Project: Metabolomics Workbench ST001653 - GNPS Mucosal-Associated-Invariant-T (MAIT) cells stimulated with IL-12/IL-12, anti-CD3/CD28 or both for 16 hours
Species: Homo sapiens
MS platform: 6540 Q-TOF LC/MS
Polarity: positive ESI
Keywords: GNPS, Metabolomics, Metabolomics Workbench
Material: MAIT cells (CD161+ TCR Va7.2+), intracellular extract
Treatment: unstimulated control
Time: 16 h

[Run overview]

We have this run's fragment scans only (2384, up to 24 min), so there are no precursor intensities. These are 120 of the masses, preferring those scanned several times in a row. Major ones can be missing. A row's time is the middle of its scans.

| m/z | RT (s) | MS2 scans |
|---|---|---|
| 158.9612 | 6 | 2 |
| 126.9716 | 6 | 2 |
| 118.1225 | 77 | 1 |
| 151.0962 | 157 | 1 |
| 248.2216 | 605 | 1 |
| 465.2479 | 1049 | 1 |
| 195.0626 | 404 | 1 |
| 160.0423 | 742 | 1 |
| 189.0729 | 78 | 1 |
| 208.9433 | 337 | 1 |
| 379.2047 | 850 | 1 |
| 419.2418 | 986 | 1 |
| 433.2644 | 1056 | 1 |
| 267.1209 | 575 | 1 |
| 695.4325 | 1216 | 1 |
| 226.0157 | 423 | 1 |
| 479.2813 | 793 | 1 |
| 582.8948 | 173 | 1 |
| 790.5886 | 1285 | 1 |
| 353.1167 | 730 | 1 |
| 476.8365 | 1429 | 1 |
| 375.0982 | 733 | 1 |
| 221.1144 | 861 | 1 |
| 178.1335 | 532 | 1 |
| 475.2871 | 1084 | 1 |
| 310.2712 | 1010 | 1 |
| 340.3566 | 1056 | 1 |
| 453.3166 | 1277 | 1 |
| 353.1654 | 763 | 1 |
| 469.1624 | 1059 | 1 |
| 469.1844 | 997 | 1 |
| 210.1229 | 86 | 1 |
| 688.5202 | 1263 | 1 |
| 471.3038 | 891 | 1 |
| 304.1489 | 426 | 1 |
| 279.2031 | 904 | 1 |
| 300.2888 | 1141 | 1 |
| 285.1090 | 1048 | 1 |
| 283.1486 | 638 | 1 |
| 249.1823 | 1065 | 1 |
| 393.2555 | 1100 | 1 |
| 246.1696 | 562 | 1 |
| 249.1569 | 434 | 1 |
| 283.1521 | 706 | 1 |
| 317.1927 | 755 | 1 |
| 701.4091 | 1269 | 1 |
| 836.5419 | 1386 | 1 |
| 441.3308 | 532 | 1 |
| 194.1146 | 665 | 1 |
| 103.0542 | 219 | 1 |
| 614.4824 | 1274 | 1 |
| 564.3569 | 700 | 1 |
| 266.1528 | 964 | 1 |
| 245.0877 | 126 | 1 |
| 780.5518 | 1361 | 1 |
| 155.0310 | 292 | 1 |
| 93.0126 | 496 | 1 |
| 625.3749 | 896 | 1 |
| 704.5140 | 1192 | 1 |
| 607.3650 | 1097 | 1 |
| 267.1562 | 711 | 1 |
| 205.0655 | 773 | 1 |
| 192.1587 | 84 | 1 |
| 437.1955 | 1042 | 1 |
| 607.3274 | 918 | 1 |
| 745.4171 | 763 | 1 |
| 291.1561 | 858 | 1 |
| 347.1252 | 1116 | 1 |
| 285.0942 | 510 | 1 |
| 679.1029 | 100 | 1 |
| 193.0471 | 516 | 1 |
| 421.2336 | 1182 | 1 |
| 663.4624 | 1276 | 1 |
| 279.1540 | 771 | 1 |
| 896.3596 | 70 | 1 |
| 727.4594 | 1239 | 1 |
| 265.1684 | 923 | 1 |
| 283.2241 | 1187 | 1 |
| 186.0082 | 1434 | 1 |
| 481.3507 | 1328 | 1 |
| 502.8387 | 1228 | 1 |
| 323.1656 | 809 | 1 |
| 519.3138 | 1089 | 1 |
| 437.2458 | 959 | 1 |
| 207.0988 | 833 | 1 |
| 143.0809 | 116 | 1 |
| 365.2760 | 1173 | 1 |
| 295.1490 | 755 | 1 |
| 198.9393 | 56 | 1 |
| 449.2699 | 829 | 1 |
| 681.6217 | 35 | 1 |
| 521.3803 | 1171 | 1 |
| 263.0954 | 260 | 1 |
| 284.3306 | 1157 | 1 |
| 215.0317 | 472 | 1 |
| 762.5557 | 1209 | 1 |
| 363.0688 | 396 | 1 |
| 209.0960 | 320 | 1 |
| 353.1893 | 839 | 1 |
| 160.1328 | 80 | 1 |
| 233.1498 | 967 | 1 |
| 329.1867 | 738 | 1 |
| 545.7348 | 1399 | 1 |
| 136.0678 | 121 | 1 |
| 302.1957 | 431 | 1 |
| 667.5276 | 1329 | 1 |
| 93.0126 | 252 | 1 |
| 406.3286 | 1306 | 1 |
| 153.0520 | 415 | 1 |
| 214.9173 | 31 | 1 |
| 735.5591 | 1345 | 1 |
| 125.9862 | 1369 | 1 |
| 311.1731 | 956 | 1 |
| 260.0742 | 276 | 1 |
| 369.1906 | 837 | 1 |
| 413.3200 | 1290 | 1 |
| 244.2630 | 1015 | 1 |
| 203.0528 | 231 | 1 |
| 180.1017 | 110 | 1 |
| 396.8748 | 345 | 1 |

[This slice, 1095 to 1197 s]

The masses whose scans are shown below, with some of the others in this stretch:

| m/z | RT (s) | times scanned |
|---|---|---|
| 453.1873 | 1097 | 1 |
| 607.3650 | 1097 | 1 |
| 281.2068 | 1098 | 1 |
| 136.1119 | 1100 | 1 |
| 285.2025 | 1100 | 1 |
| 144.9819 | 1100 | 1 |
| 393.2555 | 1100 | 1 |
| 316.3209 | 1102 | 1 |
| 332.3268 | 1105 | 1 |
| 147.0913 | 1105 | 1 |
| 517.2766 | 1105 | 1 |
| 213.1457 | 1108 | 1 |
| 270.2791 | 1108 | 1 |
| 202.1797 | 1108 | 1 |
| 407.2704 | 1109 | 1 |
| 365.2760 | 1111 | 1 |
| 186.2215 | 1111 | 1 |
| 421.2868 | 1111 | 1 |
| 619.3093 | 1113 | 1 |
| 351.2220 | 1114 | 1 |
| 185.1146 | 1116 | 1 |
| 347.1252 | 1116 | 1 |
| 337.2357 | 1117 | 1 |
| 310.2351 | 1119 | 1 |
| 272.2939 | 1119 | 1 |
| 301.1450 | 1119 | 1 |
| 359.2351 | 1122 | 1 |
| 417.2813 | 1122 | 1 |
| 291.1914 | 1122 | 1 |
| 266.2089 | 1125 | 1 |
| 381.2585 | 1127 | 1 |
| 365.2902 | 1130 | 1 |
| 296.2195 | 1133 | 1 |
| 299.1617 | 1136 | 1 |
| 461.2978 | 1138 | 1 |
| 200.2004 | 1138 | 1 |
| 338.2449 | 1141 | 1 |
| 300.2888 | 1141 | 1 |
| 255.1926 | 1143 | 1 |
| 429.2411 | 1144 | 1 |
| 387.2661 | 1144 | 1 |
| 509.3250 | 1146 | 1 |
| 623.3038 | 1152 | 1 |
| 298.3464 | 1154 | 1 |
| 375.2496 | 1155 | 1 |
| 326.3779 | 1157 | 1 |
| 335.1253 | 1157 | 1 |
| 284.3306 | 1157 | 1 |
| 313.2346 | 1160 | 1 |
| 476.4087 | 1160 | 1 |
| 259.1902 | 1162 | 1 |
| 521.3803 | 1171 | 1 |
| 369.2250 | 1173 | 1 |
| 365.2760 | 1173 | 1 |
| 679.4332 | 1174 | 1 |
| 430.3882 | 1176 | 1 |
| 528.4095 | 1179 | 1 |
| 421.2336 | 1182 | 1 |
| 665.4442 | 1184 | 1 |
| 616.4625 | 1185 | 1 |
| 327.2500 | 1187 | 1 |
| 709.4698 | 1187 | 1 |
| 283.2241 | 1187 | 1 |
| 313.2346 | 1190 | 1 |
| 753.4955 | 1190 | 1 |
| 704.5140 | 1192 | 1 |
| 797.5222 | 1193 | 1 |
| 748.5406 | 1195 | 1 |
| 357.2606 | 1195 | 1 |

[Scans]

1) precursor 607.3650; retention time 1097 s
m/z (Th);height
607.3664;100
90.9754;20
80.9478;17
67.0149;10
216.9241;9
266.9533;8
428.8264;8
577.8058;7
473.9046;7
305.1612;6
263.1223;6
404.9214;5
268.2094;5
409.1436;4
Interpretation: Best ion formula, uncertain: C28H56NaO12+. Another ion of the same compound would help confirm this.

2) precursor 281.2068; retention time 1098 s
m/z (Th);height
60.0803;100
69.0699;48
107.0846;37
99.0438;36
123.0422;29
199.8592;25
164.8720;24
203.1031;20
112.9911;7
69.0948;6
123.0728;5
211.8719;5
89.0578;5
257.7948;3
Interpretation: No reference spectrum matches. Candidate ion formulas, none certain: C12H29N2O5+ 0.35. By mass alone: 69.0699 C5H9+, 60.0803 C3H10N+.

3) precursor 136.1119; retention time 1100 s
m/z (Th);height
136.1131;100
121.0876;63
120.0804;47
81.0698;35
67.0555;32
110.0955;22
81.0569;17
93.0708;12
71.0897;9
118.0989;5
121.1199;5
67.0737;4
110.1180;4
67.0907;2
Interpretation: Ion formula C9H14N+; adduct and structure open.
Assigned peaks: 81.0698 C6H9+ (C3H5N lost); 110.0955 C7H12N+ (C2H2 lost); 120.0804 C8H10N+ (CH4 lost); 121.0876 C8H11N+•; 136.1131 C9H14N+ (precursor)

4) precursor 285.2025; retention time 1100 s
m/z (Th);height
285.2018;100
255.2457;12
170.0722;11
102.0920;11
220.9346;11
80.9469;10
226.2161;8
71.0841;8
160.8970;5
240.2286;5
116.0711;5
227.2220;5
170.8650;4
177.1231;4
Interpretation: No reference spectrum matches. No formula scored well.

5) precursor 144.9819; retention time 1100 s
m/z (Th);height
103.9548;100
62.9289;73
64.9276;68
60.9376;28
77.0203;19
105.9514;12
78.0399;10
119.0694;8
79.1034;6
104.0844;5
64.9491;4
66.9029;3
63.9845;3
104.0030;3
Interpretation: Likely inorganic or metal-containing ion.

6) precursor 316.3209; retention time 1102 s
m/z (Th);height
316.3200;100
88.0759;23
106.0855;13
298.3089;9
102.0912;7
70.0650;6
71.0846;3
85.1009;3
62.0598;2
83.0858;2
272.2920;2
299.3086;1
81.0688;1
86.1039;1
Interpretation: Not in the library, but it fragments like 2,2'-(Tetradecylimino)diethanol (CCCCCCCCCCCCCCN(CCO)CCO) offset by +14.0157 = +CH2. So [M+H]+ of C19H41NO2. Probably one more CH2 (methylated form or homolog); the site is not known. Treat the relationship as a lead only.
Assigned peaks: 62.0598 C2H8NO+; 70.0650 C4H8N+; 71.0846 C5H11+; 83.0858 C6H11+; 85.1009 C6H13+; 88.0759 C4H10NO+; 102.0912 C5H12NO+; 106.0855 C4H12NO2+; 298.3089 C19H40NO+ (H2O lost); 316.3200 C19H42NO2+ (precursor)

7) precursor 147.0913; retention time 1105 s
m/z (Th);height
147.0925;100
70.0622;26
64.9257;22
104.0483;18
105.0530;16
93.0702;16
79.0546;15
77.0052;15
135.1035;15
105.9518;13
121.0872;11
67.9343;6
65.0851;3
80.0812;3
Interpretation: Best ion formula, uncertain: C9H11N2+.

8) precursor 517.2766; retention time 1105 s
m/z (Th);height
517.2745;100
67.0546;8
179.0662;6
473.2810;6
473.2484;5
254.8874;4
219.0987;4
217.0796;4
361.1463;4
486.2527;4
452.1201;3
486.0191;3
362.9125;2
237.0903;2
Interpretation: Best ion formula, uncertain: C27H42NaO8+.

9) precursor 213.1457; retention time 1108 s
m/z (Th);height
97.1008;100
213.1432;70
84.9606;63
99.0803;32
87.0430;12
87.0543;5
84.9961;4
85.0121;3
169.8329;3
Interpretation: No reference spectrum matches. No formula scored well. By mass alone: 87.0430 C4H7O2+.

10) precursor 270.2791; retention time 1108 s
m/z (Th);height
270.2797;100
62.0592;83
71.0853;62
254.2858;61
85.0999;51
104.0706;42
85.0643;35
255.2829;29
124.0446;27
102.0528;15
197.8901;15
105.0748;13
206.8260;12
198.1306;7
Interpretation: Ion formula C17H36NO+; adduct and structure open. This scan alone may not settle the call.

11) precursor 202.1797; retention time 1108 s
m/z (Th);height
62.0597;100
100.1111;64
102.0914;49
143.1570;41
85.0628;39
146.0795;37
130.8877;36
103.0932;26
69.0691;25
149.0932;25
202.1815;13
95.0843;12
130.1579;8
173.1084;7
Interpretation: [M+H]+ of C11H23NO2; best candidate, uncertain: 4-Hydroxy-1-(2-hydroxyethyl)-2,2,6,6-tetramethylpiperidine, CC1(C)CC(O)CC(C)(C)N1CCO.
Assigned peaks: 62.0597 C2H8NO+; 69.0691 C5H9+; 100.1111 C6H14N+; 102.0914 C5H12NO+; 130.1579 C8H20N+ (C3H4O2 lost); 202.1815 C11H24NO2+ (precursor)
Structure candidates for C11H23NO2 [M+H]+, most likely first: 0.57 4-Hydroxy-1-(2-hydroxyethyl)-2,2,6,6-tetramethylpiperidine, CC1(C)CC(O)CC(C)(C)N1CCO; 0.03 N-(2-hydroxyethyl)nonanamide, CCCCCCCCC(=O)NCCO; 0.40 not listed

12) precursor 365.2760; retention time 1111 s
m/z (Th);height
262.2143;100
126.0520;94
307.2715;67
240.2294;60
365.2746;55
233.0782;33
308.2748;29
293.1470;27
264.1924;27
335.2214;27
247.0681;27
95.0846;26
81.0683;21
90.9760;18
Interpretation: Tentatively Lauramidopropyl betaine, CCCCCCCCCCCC(=O)NCCC[N+](C)(C)CC(=O)[O-] or a related isomer (C19H38N2O3, [M+Na]+). Likely class: Carboxylic acids and derivatives.
Assigned peaks: 95.0846 C7H11+; 126.0520 C4H9NNaO2+; 262.2143 C15H29NNaO+; 264.1924 C14H27NNaO2+; 307.2715 C17H36N2NaO+ (C2H2O2 lost); 365.2746 C19H38N2NaO3+ (precursor)

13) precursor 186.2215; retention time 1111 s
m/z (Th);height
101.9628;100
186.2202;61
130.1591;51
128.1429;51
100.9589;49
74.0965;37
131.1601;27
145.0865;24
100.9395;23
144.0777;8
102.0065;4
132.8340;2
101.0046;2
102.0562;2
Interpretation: Ion formula C12H28N+; adduct and structure open. Much of the strong signal is not assigned to this ion.

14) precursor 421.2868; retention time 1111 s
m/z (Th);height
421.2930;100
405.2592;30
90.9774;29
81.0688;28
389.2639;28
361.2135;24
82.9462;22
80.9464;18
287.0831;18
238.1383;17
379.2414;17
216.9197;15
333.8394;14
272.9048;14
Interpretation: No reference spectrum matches. No formula scored well. Precursor loses C3H6 to 379.2414. By mass alone: 81.0688 C6H9+.

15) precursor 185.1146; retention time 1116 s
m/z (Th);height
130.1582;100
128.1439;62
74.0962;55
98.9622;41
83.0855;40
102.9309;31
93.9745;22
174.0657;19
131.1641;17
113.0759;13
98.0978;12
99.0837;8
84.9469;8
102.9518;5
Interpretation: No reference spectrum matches. No formula scored well. By mass alone: 74.0962 C4H12N+.

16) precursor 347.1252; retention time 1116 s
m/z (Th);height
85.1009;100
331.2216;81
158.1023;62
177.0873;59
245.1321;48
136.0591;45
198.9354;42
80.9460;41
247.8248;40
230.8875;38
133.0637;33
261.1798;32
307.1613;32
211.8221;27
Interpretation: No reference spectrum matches. No formula scored well. By mass alone: 85.1009 C6H13+.

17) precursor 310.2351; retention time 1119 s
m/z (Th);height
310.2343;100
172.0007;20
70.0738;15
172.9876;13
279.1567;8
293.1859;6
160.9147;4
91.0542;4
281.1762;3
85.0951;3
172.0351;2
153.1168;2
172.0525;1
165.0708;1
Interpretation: Ion formula C16H33NNaO3+; adduct and structure open. Another ion of the same compound would help confirm this.

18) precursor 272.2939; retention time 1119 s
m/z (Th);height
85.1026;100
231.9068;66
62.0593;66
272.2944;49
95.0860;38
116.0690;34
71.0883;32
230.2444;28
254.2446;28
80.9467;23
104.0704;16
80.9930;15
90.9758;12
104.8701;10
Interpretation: Best ion formula, uncertain: C17H38NO+.

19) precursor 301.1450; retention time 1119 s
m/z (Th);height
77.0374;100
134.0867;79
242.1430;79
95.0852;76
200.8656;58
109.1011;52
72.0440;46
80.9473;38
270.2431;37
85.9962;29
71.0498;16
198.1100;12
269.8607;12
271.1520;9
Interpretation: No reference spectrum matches. No formula scored well. By mass alone: 109.1011 C8H13+, 95.0852 C7H11+, 72.0440 C3H6NO+, 71.0498 C4H7O+.

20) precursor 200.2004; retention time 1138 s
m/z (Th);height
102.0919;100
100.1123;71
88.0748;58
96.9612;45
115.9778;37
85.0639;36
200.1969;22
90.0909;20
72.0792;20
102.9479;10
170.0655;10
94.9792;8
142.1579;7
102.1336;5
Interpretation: C12H26NO+; most likely C12H25NO as [M+H]+. No structure assigned.
Assigned peaks: 85.0639 C5H9O+; 88.0748 C4H10NO+; 90.0909 C4H12NO+; 100.1123 C6H14N+; 102.0919 C5H12NO+ (C7H14 lost); 142.1579 C9H20N+ (C3H6O lost)
Structure candidates for C12H25NO [M+H]+, most likely first: 0.31 Dodecanamide, CCCCCCCCCCCC(N)=O; 0.04 N-decylacetamide, CCCCCCCCCCNC(C)=O; 0.65 not listed

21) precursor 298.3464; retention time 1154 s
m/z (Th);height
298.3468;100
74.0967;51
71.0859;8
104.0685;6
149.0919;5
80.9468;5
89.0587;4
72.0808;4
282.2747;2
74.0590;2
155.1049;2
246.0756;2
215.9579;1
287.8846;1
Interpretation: Ion formula C20H44N+; adduct and structure open. Likely class: Organonitrogen compounds.
Assigned peaks: 71.0859 C5H11+; 72.0808 C4H10N+; 74.0967 C4H12N+; 298.3468 C20H44N+ (precursor)

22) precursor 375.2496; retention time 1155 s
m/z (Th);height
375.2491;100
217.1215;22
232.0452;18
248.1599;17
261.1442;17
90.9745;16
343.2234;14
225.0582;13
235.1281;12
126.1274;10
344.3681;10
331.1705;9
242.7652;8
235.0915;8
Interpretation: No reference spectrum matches. No formula scored well. Precursor loses CH4O to 343.2234. By mass alone: 126.1274 C8H16N+.

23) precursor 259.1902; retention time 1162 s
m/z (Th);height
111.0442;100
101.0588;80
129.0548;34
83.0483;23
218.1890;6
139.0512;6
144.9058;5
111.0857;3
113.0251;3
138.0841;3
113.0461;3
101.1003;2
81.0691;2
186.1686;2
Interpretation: C14H27O4+; most likely C14H26O4 as [M+H]+. No structure assigned. Likely class: Fatty Acyls.
Assigned peaks: 83.0483 C5H7O+; 101.0588 C5H9O2+; 111.0442 C6H7O2+; 129.0548 C6H9O3+
Structure candidates for C14H26O4 [M+H]+, most likely first: 0.25 Diisobutyl adipate, CC(C)COC(=O)CCCCC(=O)OCC(C)C; 0.14 dibutyladipate, CCCCOC(=O)CCCCC(=O)OCCCC; 0.61 not listed

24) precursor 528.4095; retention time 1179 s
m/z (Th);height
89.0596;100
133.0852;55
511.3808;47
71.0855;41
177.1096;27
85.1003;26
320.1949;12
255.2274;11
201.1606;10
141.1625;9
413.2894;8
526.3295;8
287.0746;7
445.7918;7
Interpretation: C26H58NO9+; most likely C26H54O9 as [M+NH4]+. No structure assigned. Likely class: Organooxygen compounds.
Assigned peaks: 71.0855 C5H11+; 85.1003 C6H13+; 89.0596 C4H9O2+; 133.0852 C6H13O3+; 511.3808 C26H55O9+ (NH3 lost)
Structure candidates for C26H54O9 [M+NH4]+, most likely first: 0.53 CCCCCCCCCCOCCOCCOCCOCCOCCOCCOCCOCCO; 0.47 not listed

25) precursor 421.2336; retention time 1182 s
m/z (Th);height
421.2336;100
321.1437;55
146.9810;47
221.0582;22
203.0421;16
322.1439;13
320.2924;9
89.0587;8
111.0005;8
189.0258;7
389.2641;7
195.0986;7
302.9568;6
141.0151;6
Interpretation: C18H39NaO7P+; most likely C18H39O7P as [M+Na]+. No structure assigned. Likely class: Organic phosphoric acids and derivatives.
Assigned peaks: 89.0587 C4H9O2+; 146.9810 C2H5NaO4P+; 321.1437 C12H27NaO6P+; 421.2336 C18H39NaO7P+ (precursor)
Structure candidates for C18H39O7P [M+Na]+, most likely first: 0.16 Tri(butoxyethyl)phosphate, CCCCOCCOP(=O)(OCCOCCCC)OCCOCCCC; 0.84 not listed

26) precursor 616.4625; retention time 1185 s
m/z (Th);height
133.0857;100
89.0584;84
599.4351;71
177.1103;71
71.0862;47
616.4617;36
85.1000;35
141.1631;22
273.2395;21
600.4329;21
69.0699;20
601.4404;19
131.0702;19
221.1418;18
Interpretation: Ion formula C30H66NO11+; adduct and structure open. Likely class: Organooxygen compounds.
Assigned peaks: 69.0699 C5H9+; 71.0862 C5H11+; 131.0702 C6H11O3+; 133.0857 C6H13O3+; 141.1631 C10H21+; 221.1418 C13H19NO2+•; 599.4351 C30H63O11+ (NH3 lost); 600.4329 C29H62NO11+ (CH4 lost); 616.4617 C30H66NO11+ (precursor)

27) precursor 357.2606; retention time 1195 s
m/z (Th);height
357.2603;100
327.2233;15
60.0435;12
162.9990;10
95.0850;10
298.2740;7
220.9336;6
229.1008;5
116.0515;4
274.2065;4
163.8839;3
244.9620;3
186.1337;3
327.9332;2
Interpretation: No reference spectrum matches. No formula scored well. By mass alone: 95.0850 C7H11+, 60.0435 C2H6NO+.

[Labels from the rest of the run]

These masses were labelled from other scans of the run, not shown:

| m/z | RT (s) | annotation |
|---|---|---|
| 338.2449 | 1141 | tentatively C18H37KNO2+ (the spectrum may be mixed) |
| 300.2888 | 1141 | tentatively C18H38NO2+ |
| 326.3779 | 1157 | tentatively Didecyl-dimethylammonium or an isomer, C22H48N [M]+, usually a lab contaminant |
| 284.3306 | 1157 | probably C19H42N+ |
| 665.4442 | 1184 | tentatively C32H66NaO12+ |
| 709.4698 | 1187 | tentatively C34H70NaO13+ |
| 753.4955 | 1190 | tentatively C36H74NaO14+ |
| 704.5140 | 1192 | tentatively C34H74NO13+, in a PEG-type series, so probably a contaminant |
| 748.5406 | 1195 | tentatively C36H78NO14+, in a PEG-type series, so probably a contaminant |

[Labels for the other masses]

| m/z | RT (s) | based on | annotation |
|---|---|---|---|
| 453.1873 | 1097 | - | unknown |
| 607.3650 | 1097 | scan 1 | tentatively C28H56NaO12+ |
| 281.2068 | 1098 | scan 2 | unknown |
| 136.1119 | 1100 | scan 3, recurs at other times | C9H14N+ (perhaps background, or a peak's tail) |
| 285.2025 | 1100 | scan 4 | unknown |
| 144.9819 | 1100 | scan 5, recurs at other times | probably an inorganic or metal-containing ion (perhaps background, or a peak's tail) |
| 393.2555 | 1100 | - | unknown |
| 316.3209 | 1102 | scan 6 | probably C19H41NO2 [M+H]+ |
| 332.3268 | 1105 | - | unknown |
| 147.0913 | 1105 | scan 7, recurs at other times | tentatively C9H11N2+ (perhaps background, or a peak's tail) |
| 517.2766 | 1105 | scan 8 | tentatively C27H42NaO8+ |
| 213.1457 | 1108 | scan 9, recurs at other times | unknown (perhaps background, or a peak's tail) |
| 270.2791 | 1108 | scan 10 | probably C17H36NO+ |
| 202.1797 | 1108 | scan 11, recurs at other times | tentatively 4-Hydroxy-1-(2-hydroxyethyl)-2,2,6,6-tetramethylpiperidine, C11H23NO2 [M+H]+, usually a lab contaminant (perhaps background, or a peak's tail) |
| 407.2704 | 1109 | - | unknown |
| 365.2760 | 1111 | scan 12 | tentatively Lauramidopropyl betaine or an isomer, C19H38N2O3 [M+Na]+, usually a lab contaminant |
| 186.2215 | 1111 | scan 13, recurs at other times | probably C12H28N+ (the spectrum may be mixed) (perhaps background, or a peak's tail) |
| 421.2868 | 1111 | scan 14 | unknown |
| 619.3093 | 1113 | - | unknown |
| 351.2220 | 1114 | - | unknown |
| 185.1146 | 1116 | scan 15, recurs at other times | unknown (perhaps background, or a peak's tail) |
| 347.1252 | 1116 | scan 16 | unknown |
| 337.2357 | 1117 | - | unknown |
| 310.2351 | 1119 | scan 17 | probably C16H33NNaO3+ |
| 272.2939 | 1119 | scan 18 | tentatively C17H38NO+ |
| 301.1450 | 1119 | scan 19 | unknown |
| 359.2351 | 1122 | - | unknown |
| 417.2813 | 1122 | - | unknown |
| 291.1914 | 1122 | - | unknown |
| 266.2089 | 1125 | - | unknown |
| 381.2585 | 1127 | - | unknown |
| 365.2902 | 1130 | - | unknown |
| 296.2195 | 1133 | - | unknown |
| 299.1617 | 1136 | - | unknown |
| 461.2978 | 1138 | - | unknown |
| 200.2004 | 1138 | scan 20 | probably C12H25NO [M+H]+ |
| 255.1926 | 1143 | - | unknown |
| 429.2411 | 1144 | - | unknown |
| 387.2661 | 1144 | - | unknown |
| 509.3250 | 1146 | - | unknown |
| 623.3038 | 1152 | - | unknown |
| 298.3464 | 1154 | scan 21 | C20H44N+ |
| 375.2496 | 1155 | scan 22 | unknown |
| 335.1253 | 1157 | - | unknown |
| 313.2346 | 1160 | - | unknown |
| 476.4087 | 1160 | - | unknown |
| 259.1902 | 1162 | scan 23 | probably C14H26O4 [M+H]+ |
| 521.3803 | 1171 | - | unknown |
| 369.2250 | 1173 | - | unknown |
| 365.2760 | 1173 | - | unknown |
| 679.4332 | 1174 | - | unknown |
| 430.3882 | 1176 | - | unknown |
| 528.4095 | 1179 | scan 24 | probably C26H54O9 [M+NH4]+, in a PEG-type series, so probably a contaminant |
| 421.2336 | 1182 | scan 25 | probably C18H39O7P [M+Na]+ |
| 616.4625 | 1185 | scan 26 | C30H66NO11+, in a PEG-type series, so probably a contaminant |
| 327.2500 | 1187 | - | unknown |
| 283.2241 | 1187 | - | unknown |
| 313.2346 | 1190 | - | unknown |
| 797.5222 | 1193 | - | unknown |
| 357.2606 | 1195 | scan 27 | unknown |